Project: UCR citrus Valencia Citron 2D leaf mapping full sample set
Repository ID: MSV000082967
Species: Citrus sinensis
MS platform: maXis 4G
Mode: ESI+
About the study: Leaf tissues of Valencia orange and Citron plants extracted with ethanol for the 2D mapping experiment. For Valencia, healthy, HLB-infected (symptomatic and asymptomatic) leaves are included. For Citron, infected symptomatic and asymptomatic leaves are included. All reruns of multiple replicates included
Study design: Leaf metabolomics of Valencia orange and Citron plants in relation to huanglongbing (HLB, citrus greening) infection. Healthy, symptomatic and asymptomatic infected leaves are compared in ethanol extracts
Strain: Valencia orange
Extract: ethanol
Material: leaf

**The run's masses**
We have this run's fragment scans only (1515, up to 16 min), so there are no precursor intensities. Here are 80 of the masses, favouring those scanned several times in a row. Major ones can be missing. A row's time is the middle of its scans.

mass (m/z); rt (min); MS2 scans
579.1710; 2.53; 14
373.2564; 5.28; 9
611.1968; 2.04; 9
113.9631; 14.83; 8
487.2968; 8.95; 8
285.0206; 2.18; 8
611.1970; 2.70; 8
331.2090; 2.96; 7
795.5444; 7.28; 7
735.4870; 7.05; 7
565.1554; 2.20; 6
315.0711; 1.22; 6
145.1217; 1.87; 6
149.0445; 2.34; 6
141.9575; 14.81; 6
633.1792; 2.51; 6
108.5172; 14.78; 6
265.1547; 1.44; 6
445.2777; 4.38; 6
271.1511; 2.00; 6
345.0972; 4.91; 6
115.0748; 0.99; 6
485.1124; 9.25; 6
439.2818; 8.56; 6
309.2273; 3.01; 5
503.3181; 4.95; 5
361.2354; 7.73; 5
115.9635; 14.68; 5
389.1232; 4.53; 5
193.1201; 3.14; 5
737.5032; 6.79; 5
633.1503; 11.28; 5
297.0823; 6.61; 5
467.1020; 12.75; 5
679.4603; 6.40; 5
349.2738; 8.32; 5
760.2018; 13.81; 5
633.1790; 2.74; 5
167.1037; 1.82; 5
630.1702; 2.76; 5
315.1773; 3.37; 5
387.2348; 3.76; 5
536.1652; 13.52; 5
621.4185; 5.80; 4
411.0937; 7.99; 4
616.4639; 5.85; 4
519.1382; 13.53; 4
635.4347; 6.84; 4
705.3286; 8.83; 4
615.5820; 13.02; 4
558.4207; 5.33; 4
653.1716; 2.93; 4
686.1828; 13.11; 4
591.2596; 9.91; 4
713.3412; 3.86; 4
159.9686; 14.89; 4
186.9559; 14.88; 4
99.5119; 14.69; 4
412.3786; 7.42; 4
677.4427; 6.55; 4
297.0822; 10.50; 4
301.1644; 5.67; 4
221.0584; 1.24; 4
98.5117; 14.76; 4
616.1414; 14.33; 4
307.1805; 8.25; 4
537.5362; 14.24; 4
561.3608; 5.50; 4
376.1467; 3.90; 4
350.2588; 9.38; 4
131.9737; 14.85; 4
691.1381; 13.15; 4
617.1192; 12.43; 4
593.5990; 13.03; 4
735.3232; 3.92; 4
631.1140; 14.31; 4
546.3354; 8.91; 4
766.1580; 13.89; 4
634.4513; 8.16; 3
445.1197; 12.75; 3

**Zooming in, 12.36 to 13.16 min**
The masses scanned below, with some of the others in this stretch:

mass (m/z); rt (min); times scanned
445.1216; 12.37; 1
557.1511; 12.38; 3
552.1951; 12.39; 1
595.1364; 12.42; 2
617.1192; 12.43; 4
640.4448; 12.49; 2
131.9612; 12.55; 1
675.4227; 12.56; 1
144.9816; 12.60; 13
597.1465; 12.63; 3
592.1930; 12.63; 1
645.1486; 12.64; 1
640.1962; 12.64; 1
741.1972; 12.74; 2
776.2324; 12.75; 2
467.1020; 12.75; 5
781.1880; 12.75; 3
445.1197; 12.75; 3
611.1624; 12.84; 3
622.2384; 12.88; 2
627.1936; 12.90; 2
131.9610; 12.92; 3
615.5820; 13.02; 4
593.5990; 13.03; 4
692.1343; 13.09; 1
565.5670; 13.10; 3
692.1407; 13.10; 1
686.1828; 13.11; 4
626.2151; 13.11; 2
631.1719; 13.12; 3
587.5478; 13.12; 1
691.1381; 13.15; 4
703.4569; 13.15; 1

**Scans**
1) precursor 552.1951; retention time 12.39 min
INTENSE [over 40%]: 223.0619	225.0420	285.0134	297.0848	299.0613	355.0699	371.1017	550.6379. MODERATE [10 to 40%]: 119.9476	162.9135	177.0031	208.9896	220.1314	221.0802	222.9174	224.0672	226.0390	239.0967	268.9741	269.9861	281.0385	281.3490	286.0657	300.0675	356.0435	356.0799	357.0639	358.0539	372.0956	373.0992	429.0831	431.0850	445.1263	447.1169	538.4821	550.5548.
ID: Reads as siloxane background ion.

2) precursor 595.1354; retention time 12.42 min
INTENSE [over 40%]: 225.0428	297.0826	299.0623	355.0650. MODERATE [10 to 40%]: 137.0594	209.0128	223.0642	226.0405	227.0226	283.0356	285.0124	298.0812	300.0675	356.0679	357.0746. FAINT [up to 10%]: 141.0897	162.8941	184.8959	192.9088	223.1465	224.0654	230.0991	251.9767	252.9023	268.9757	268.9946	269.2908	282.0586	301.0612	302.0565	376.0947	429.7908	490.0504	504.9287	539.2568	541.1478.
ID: Reads as siloxane background ion.

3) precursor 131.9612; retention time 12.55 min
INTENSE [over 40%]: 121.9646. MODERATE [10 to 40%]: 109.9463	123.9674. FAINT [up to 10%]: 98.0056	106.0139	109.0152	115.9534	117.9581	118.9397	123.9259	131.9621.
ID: Reads as inorganic or metal-containing ion.

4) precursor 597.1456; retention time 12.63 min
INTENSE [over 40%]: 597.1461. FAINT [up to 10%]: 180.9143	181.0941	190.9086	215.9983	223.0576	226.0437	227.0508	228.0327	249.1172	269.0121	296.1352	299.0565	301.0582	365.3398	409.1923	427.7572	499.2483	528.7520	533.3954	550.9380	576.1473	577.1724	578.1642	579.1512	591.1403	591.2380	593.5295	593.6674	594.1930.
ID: Reads as siloxane background ion. This scan alone may not settle the call.

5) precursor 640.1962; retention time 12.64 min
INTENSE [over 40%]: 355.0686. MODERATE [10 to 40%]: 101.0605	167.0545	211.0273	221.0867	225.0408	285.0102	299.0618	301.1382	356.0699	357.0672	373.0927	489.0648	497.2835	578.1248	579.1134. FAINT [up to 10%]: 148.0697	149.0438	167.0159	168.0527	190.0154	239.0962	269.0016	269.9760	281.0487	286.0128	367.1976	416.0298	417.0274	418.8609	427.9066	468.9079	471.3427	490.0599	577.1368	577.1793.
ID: Reads as siloxane background ion. This scan alone may not settle the call.

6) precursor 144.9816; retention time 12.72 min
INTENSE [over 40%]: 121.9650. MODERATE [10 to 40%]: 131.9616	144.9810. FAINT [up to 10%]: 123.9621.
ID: Reads as inorganic or metal-containing ion.

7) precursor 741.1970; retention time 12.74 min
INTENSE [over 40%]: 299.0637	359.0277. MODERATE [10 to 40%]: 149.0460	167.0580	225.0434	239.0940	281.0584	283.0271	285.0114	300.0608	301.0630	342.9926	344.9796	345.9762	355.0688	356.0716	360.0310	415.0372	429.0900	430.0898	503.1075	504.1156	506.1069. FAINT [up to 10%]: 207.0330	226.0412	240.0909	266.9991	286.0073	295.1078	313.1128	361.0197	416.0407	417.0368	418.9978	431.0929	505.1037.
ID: Reads as siloxane background ion.

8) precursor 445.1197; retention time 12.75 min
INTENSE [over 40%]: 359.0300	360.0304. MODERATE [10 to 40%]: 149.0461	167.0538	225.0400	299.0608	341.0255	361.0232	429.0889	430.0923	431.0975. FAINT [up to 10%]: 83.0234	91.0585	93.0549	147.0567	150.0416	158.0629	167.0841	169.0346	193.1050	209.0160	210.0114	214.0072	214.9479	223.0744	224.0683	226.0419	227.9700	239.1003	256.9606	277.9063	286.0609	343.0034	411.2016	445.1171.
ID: Reads as siloxane background ion.

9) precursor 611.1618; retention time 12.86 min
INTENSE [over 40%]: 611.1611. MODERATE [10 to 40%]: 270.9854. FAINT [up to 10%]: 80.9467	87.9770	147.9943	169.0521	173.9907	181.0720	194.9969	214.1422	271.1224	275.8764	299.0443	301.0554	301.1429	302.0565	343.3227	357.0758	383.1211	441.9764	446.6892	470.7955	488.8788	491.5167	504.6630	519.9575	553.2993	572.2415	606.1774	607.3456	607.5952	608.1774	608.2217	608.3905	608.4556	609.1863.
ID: Best ion formula, uncertain: C27H31O16+. This scan alone may not settle the call.

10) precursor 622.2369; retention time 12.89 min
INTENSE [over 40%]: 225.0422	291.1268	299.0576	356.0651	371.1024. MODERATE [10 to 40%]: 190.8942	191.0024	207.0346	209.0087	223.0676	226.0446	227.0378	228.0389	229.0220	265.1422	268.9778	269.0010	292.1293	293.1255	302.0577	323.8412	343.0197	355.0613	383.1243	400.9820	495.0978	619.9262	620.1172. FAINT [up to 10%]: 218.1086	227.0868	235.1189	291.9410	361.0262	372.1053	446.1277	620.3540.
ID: Reads as siloxane background ion. This scan alone may not settle the call.

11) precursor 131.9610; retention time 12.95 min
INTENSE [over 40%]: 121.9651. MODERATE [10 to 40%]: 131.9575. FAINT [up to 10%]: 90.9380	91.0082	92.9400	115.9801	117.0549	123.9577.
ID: Reads as inorganic or metal-containing ion. This scan alone may not settle the call.

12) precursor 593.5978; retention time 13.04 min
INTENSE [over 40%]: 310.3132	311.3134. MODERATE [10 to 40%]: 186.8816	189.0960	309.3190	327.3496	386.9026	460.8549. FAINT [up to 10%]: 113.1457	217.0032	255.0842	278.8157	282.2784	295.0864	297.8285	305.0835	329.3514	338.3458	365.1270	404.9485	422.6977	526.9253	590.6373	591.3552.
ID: Likely formula C38H76N2O2 ([M+H]+, ion C38H77N2O2+).

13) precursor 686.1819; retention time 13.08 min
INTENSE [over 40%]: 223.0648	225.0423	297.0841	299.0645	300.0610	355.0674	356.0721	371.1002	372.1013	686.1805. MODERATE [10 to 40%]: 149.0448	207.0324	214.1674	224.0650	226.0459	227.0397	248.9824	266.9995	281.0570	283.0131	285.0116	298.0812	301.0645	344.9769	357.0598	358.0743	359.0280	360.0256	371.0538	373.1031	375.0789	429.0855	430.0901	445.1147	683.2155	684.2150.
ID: Reads as siloxane background ion.

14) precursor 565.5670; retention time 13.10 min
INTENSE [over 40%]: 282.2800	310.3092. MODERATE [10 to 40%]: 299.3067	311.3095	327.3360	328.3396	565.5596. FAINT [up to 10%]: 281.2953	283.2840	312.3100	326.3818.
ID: Likely N-[2-(hexadecanoylamino)ethyl]octadecanamide, CCCCCCCCCCCCCCCCCC(=O)NCCNC(=O)CCCCCCCCCCCCCCC or a close isomer (C36H72N2O2, [M+H]+).
Peak formulas, by exact mass: 281.2953 C18H37N2+ | 282.2800 C18H36NO+ | 299.3067 C18H39N2O+ | 310.3092 C20H40NO+ | 327.3360 C20H43N2O+ | 565.5596 precursor

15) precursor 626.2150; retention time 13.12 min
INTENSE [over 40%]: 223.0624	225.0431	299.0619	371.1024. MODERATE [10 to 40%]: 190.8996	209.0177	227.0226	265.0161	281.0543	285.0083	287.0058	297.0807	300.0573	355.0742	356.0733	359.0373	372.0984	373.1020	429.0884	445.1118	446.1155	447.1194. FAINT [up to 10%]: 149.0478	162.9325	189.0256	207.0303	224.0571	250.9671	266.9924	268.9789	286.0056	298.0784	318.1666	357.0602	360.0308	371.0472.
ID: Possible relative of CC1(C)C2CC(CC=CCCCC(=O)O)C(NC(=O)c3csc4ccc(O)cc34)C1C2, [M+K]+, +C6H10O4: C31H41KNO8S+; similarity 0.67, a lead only.

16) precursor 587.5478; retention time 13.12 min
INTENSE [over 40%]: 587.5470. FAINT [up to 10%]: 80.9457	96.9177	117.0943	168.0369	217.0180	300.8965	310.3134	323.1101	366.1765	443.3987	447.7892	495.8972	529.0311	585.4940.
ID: Comes out with scan 14, and together they fit one molecule, C36H72N2O2, as [M+H]+ there and [M+Na]+ here. That would make the ion C36H72N2NaO2+.

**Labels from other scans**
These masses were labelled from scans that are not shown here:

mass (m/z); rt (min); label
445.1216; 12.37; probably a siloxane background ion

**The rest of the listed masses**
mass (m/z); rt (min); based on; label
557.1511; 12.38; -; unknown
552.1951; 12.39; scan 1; probably a siloxane background ion
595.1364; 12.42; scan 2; probably a siloxane background ion
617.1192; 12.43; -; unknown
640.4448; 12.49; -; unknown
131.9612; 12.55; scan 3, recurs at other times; probably an inorganic or metal-containing ion (perhaps background, or a peak's tail)
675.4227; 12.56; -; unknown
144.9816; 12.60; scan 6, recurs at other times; probably an inorganic or metal-containing ion (perhaps background, or a peak's tail)
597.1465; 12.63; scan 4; probably a siloxane background ion
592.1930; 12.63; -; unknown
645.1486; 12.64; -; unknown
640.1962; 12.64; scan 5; probably a siloxane background ion
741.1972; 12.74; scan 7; probably a siloxane background ion
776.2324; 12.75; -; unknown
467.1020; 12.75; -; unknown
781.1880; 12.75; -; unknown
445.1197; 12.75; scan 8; probably a siloxane background ion
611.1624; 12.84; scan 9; tentatively C27H31O16+
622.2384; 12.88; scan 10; probably a siloxane background ion
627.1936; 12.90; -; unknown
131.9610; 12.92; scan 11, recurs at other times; probably an inorganic or metal-containing ion (perhaps background, or a peak's tail)
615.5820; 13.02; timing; probably [M+Na]+ of the molecule that gives 593.5990 (C38H76N2O2)
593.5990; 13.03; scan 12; probably C38H76N2O2 [M+H]+
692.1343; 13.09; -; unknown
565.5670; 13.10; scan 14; likely N-[2-(hexadecanoylamino)ethyl]octadecanamide or an isomer, C36H72N2O2 [M+H]+, usually a lab contaminant
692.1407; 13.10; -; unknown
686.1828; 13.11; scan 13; probably a siloxane background ion
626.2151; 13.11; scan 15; unknown
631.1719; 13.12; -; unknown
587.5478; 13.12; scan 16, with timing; probably [M+Na]+ of the molecule that gives 565.5670 (likely N-[2-(hexadecanoylamino)ethyl]octadecanamide or an isomer), usually a lab contaminant
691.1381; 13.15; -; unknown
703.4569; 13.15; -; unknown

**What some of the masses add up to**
- At 13.03 min, 2 masses probably come from one molecule, C38H76N2O2: 593.5990 [M+H]+ and 615.5820 [M+Na]+.
- At 13.10 min, 2 masses probably come from one molecule, likely N-[2-(hexadecanoylamino)ethyl]octadecanamide or an isomer (C36H72N2O2), usually a lab contaminant: 565.5670 [M+H]+ and 587.5478 [M+Na]+.